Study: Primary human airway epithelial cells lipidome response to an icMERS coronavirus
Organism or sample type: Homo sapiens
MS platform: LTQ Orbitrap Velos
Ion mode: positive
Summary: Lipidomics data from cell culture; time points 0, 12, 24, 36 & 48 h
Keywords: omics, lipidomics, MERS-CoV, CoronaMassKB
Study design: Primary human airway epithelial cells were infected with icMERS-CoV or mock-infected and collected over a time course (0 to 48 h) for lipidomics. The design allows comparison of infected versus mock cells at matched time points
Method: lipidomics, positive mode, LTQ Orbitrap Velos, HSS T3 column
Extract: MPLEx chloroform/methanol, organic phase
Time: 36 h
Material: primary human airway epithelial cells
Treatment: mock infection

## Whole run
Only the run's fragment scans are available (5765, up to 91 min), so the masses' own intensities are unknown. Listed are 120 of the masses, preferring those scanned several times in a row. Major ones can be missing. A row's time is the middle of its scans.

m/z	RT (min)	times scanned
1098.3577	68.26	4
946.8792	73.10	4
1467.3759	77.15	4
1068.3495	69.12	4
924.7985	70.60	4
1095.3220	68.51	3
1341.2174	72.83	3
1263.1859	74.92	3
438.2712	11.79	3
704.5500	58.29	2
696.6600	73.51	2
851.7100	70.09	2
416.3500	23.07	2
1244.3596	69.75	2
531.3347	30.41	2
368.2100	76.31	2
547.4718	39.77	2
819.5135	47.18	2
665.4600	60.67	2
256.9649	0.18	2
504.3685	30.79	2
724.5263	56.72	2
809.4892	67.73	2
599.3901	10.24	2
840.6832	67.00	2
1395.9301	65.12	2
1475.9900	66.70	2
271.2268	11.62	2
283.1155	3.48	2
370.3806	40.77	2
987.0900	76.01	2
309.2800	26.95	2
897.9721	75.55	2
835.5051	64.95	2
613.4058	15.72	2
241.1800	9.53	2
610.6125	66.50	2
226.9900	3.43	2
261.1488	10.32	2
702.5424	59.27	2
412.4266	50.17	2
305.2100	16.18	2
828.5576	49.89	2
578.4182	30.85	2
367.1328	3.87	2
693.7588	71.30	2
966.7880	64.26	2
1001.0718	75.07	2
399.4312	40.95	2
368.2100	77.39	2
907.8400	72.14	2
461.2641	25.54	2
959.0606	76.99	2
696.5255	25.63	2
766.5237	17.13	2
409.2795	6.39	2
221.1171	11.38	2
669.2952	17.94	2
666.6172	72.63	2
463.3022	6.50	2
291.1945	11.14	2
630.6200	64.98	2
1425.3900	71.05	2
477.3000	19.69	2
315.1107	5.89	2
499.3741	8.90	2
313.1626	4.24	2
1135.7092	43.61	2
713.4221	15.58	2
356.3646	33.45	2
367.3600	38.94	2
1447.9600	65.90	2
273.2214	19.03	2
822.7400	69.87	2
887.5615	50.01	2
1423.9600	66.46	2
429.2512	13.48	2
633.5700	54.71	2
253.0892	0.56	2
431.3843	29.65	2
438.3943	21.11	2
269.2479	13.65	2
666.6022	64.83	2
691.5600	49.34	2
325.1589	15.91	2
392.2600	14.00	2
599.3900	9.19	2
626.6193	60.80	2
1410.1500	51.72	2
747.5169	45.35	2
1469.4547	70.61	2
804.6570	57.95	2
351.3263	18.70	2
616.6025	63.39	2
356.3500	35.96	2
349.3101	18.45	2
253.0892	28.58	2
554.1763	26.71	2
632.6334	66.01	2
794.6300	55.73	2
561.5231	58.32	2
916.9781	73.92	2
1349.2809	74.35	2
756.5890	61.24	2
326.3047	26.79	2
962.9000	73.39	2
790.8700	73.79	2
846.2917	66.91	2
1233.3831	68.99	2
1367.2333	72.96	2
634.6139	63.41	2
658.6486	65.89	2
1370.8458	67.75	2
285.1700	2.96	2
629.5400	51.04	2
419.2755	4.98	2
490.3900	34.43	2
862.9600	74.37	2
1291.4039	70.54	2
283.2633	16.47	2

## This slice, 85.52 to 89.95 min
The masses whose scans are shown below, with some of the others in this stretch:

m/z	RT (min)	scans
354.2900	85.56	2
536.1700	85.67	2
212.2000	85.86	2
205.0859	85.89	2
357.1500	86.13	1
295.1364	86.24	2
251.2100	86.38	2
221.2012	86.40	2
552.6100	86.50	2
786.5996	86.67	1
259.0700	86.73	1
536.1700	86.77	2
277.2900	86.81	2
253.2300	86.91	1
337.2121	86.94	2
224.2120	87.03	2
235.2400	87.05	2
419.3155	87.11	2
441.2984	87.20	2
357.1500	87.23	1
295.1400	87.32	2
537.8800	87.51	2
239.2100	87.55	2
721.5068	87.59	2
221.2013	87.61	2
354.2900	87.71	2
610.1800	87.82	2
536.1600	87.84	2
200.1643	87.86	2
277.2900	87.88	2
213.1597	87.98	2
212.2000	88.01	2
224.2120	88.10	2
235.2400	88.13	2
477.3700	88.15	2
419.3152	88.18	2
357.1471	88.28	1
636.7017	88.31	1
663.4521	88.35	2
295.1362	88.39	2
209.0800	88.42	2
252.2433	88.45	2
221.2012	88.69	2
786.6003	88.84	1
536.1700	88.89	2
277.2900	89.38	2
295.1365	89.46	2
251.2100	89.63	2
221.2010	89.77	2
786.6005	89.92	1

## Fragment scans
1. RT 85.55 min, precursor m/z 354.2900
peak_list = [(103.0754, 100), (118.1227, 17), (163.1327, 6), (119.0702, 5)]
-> By mass alone: 119.0702 C5H11O3+, 118.1227 C6H16NO+.

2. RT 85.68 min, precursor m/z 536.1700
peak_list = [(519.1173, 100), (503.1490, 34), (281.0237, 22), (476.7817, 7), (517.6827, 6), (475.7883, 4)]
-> Likely siloxane background ion. This scan alone may not settle the call. Estimated probability 0.93.

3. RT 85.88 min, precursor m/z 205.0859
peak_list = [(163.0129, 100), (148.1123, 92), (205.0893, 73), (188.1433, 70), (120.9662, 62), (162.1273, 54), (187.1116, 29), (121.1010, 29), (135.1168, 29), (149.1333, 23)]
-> Unassigned.

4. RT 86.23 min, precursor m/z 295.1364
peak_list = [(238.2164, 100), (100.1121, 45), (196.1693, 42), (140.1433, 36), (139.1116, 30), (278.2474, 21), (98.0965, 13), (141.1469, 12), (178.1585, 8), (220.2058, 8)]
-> By mass alone: 100.1121 C6H14N+, 98.0965 C6H12N+.

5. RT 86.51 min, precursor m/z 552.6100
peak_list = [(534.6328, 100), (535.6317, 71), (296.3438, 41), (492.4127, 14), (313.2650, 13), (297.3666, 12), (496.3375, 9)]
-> Likely inorganic or metal-containing ion. Estimated probability 0.80.

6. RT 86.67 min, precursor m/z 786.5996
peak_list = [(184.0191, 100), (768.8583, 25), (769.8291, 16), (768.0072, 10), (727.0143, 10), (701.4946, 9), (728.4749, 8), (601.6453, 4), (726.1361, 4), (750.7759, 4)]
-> Best ion formula, uncertain: C44H85NO8P+. Some main peaks are unassigned, so the spectrum may be mixed.

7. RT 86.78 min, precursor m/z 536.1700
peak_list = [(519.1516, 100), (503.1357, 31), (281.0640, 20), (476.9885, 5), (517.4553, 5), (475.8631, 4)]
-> Likely siloxane background ion. This scan alone may not settle the call. Estimated probability 0.93.

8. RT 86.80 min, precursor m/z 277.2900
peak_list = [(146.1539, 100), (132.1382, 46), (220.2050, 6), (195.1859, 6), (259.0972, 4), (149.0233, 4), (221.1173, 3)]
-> Unassigned.

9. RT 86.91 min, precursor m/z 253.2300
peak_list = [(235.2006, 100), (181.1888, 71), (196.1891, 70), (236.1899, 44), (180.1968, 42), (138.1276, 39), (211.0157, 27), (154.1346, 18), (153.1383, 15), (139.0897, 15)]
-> No annotation.

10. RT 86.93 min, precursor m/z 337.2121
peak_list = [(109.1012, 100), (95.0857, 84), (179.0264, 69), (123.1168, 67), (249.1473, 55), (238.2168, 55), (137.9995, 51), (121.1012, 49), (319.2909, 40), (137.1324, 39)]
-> Best ion formula, uncertain: C18H29N2O4+. Estimated probability 0.62.
Peak formulas, by exact mass: 95.0857 C7H11+ | 109.1012 C8H13+ | 121.1012 C9H13+ | 123.1168 C9H15+ | 137.1324 C10H17+ | 238.2168 C15H28NO+ loss of C3HNO3 | 249.1473 C15H21O3+ loss of C3H8N2O

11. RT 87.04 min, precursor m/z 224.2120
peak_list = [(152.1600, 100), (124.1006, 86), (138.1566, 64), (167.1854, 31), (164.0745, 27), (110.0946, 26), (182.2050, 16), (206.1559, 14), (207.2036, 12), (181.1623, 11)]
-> The ion is C13H26N3+. This scan alone may not settle the call. Some main peaks are unassigned, so the spectrum may be mixed.

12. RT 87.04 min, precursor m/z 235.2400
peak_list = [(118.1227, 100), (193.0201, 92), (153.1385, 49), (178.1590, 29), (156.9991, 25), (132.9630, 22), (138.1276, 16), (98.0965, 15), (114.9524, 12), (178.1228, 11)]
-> Possibly a dimer of the ion at 118.1227. By mass alone: 118.1227 C6H16NO+.

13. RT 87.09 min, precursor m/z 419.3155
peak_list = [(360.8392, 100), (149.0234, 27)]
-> Best ion formula, uncertain: C26H43O4+. This scan alone may not settle the call. Some main peaks are unassigned, so the spectrum may be mixed.

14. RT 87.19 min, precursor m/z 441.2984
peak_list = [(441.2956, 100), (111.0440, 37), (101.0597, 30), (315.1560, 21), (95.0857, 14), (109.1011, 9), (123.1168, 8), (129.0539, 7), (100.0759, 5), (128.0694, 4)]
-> Tentatively Diisononyl phthalate, CC(C)CCCCCCOC(=O)c1ccccc1C(=O)OCCCCCCC(C)C or a related isomer (C26H42O4, [M+Na]+). Estimated probability 0.64.
Structure candidates for C26H42O4 [M+Na]+, most likely first: Diisononyl phthalate, CC(C)CCCCCCOC(=O)c1ccccc1C(=O)OCCCCCCC(C)C 0.31 | something else 0.69
Peak formulas, by exact mass: 95.0857 C7H11+ | 101.0597 C5H9O2+ | 109.1011 C8H13+ | 111.0440 C6H7O2+ | 123.1168 C9H15+ | 129.0539 C6H9O3+ | 315.1560 C17H24NaO4+ | 441.2956 precursor

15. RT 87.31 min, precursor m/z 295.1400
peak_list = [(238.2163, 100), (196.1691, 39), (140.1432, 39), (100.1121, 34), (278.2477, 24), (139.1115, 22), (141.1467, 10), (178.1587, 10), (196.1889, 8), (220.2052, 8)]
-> By mass alone: 140.1432 C9H18N+, 100.1121 C6H14N+.

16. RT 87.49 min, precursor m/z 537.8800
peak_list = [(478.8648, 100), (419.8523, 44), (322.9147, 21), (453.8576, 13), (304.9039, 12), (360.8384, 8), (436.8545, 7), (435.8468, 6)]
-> Likely inorganic or metal-containing ion. Estimated probability 0.80.

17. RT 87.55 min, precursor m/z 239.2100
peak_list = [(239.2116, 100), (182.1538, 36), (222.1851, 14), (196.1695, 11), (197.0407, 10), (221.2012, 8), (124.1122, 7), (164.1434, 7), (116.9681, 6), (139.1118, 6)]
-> C14H27N2O+; most likely C14H26N2O as [M+H]+. No structure assigned. Estimated probability 0.71.
Peak formulas, by exact mass: 124.1122 C8H14N+ | 139.1118 C9H15O+ | 164.1434 C11H18N+ loss of C3H9NO | 182.1538 C11H20NO+ loss of C3H7N | 196.1695 C12H22NO+ loss of C2H5N | 221.2012 C14H25N2+ loss of H2O | 222.1851 C14H24NO+ loss of NH3 | 239.2116 precursor

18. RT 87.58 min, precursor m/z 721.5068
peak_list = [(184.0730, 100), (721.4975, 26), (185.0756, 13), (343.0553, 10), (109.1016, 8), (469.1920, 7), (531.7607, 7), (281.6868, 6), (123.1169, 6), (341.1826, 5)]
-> By mass alone: 123.1169 C9H15+, 109.1016 C8H13+.

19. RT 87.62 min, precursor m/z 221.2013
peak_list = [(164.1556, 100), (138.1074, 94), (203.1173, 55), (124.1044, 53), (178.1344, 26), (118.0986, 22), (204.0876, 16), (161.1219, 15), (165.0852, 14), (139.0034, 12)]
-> Best ion formula, uncertain: C14H25N2+. Some main peaks are unassigned, so the spectrum may be mixed.

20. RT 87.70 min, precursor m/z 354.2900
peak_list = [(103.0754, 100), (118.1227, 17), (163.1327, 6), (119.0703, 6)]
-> By mass alone: 119.0703 C5H11O3+, 118.1227 C6H16NO+.

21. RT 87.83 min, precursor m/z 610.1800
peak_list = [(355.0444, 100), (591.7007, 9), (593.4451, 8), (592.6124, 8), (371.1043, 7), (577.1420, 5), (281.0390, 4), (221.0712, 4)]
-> Likely siloxane background ion. This scan alone may not settle the call. Estimated probability 0.75.

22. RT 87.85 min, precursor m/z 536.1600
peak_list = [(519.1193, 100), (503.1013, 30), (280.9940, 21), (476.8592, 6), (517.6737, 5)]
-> Formula candidates: C21H30NO15+, score 0.10.

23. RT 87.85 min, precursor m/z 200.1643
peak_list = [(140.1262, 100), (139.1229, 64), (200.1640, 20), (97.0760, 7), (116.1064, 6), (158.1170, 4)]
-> Best ion formula, uncertain: C11H22NO2+. The call may need more than this one scan.

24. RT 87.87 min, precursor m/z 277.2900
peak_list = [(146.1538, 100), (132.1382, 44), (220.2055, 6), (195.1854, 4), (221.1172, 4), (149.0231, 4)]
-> Unassigned.

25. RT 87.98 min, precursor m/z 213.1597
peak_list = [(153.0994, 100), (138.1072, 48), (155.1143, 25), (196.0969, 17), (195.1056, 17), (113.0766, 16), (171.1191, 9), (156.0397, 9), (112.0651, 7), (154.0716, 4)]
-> Best ion formula, uncertain: C11H21N2O2+. Some main peaks are unassigned, so the spectrum may be mixed.

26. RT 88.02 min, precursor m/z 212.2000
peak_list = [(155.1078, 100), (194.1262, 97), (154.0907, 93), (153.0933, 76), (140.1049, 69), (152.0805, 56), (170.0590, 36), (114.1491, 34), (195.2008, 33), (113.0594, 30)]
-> Unknown.

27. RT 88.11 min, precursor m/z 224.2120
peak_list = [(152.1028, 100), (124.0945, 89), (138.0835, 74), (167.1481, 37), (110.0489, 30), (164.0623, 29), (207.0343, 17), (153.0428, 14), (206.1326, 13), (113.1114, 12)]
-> The ion is C13H26N3+. This scan alone may not settle the call. Some main peaks are unassigned, so the spectrum may be mixed.

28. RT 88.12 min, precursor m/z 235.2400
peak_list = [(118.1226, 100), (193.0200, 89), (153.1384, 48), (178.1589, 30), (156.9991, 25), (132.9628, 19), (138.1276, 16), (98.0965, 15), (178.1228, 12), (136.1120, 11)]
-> Possibly a dimer of the ion at 118.1226. By mass alone: 118.1226 C6H16NO+.

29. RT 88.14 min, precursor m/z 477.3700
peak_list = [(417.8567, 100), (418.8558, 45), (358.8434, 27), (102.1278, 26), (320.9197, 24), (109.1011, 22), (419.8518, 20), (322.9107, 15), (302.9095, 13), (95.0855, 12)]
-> By mass alone: 109.1011 C8H13+, 102.1278 C6H16N+, 95.0855 C7H11+.

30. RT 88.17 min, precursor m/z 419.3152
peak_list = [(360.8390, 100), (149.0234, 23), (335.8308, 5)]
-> C26H43O4+; most likely C26H42O4 as [M+H]+. No structure assigned. Some main peaks are unassigned, so the spectrum may be mixed.

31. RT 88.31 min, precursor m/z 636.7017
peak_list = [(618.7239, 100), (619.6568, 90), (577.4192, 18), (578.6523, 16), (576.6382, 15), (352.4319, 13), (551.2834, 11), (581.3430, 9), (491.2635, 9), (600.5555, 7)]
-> Best ion formula, uncertain: C43H90NO+.

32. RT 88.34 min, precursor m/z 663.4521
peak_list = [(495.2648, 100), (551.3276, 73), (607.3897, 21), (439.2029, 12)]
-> [M+H]+ of C42H63O4P, probably Tris(2,4-di-tert-butylphenyl)phosphate, CC(C)(C)c1ccc(OP(=O)(Oc2ccc(C(C)(C)C)cc2C(C)(C)C)Oc2ccc(C(C)(C)C)cc2C(C)(C)C)c(C(C)(C)C)c1. Estimated probability 0.80. Class: Organic phosphoric acids and derivatives.
Structure candidates for C42H63O4P [M+H]+, most likely first: Tris(2,4-di-tert-butylphenyl)phosphate, CC(C)(C)c1ccc(OP(=O)(Oc2ccc(C(C)(C)C)cc2C(C)(C)C)Oc2ccc(C(C)(C)C)cc2C(C)(C)C)c(C(C)(C)C)c1 0.80 | tris(3,5-ditert-butylphenyl) phosphate, CC(C)(C)c1cc(OP(=O)(Oc2cc(C(C)(C)C)cc(C(C)(C)C)c2)Oc2cc(C(C)(C)C)cc(C(C)(C)C)c2)cc(C(C)(C)C)c1 0.04 | something else 0.16
Peak formulas, by exact mass: 439.2029 C26H32O4P+ | 495.2648 C30H40O4P+ | 551.3276 C34H48O4P+ | 607.3897 C38H56O4P+ loss of C4H8

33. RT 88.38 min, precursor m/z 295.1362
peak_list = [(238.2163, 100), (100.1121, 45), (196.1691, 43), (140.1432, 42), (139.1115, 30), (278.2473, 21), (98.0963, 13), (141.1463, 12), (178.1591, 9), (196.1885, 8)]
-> By mass alone: 100.1121 C6H14N+, 98.0963 C6H12N+.

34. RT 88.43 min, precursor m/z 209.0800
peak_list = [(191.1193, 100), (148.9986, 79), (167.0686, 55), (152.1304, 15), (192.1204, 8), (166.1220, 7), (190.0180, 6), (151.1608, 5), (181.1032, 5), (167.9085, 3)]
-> Best ion formula, uncertain: C11H13O4+. This scan alone may not settle the call. Some main peaks are unassigned, so the spectrum may be mixed.

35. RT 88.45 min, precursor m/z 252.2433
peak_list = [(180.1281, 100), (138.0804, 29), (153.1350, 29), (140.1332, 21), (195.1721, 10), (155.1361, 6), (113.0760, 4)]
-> The ion is C15H30N3+. This scan alone may not settle the call. Some main peaks are unassigned, so the spectrum may be mixed.

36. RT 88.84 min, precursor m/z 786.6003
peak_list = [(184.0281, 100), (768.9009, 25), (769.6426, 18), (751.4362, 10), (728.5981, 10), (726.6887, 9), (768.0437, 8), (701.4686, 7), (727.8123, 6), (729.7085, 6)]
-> Best ion formula, uncertain: C44H85NO8P+. Estimated probability 0.63.
Peak formulas, by exact mass: 184.0281 C8H9O3P+•

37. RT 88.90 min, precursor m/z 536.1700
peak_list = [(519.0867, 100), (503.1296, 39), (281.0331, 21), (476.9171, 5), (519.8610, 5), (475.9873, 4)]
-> Likely siloxane background ion. This scan alone may not settle the call. Estimated probability 0.93.

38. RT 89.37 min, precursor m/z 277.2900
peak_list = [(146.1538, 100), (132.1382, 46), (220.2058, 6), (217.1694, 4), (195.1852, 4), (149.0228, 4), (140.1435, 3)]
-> Unassigned.

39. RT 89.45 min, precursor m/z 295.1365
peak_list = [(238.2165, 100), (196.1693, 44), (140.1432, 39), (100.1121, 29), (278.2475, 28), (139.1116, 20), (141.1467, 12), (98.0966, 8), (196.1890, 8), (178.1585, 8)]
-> By mass alone: 100.1121 C6H14N+, 98.0966 C6H12N+.

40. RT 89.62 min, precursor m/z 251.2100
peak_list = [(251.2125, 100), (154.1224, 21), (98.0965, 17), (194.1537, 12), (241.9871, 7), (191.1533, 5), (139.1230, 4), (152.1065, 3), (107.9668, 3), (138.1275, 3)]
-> Formula candidates: C15H27N2O+, score 0.53. The first would be C15H26N2O as [M+H]+. Assuming C15H27N2O+: assigned ions: 194.1537 C12H20NO+, 191.1533 C12H19N2+, 154.1224 C9H16NO+, 152.1065 C9H14NO+, 139.1230 C8H15N2+, 138.1275 C9H16N+, 98.0965 C6H12N+.

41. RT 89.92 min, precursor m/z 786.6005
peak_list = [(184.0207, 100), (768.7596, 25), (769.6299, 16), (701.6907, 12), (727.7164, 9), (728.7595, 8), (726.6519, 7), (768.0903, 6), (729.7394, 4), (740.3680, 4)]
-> Best ion formula, uncertain: C44H85NO8P+.

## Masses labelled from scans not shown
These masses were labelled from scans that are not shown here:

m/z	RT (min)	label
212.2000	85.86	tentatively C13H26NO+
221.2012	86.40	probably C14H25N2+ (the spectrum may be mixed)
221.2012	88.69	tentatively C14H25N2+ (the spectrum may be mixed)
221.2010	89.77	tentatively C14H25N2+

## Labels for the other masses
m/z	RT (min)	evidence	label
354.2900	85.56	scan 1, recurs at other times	no label (perhaps background, or a peak's tail)
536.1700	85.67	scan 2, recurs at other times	probably a siloxane background ion (perhaps background, or a peak's tail)
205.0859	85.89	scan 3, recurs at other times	no label (perhaps background, or a peak's tail)
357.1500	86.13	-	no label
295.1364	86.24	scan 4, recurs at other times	no label (perhaps background, or a peak's tail)
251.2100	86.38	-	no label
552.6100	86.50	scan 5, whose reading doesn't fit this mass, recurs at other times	no label (perhaps background, or a peak's tail)
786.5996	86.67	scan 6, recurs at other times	tentatively C44H85NO8P+ (the spectrum may be mixed) (perhaps background, or a peak's tail)
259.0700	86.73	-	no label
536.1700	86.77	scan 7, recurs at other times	probably a siloxane background ion (perhaps background, or a peak's tail)
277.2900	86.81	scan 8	no label
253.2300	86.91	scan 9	no label
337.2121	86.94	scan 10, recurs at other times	tentatively C18H29N2O4+ (perhaps background, or a peak's tail)
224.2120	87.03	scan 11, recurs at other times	probably C13H26N3+ (the spectrum may be mixed) (perhaps background, or a peak's tail)
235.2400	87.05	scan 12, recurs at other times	no label (perhaps background, or a peak's tail)
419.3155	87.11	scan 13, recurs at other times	tentatively C26H43O4+ (the spectrum may be mixed) (perhaps background, or a peak's tail)
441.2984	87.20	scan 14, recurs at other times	tentatively Diisononyl phthalate or an isomer, C26H42O4 [M+Na]+, usually a lab contaminant (perhaps background, or a peak's tail)
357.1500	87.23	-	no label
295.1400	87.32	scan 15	no label
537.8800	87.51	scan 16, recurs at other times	probably an inorganic or metal-containing ion (perhaps background, or a peak's tail)
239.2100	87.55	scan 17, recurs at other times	probably C14H26N2O [M+H]+ (perhaps background, or a peak's tail)
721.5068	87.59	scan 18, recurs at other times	no label (perhaps background, or a peak's tail)
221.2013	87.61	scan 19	tentatively C14H25N2+ (the spectrum may be mixed)
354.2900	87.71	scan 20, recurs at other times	no label (perhaps background, or a peak's tail)
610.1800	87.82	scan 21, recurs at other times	probably a siloxane background ion (perhaps background, or a peak's tail)
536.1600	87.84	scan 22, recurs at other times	no label (perhaps background, or a peak's tail)
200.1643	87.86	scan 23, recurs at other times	tentatively C11H22NO2+ (perhaps background, or a peak's tail)
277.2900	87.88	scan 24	no label
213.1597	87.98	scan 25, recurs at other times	tentatively C11H21N2O2+ (the spectrum may be mixed) (perhaps background, or a peak's tail)
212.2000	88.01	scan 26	no label
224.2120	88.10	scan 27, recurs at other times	probably C13H26N3+ (the spectrum may be mixed) (perhaps background, or a peak's tail)
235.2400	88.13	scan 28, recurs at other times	no label (perhaps background, or a peak's tail)
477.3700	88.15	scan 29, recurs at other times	no label (perhaps background, or a peak's tail)
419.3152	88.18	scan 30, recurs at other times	probably C26H42O4 [M+H]+ (the spectrum may be mixed) (perhaps background, or a peak's tail)
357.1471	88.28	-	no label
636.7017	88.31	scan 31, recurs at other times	tentatively C43H90NO+ (perhaps background, or a peak's tail)
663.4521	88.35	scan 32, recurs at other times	likely Tris(2,4-di-tert-butylphenyl)phosphate, C42H63O4P [M+H]+, usually a lab contaminant (perhaps background, or a peak's tail)
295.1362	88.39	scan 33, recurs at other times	no label (perhaps background, or a peak's tail)
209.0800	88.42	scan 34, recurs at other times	tentatively C11H13O4+ (the spectrum may be mixed) (perhaps background, or a peak's tail)
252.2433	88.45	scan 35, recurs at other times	probably C15H30N3+ (the spectrum may be mixed) (perhaps background, or a peak's tail)
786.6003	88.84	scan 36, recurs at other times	tentatively C44H85NO8P+ (perhaps background, or a peak's tail)
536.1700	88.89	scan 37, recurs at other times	probably a siloxane background ion (perhaps background, or a peak's tail)
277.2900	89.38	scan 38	no label
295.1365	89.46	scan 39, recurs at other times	no label (perhaps background, or a peak's tail)
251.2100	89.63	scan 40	no label
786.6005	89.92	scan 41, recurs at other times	tentatively C44H85NO8P+ (perhaps background, or a peak's tail)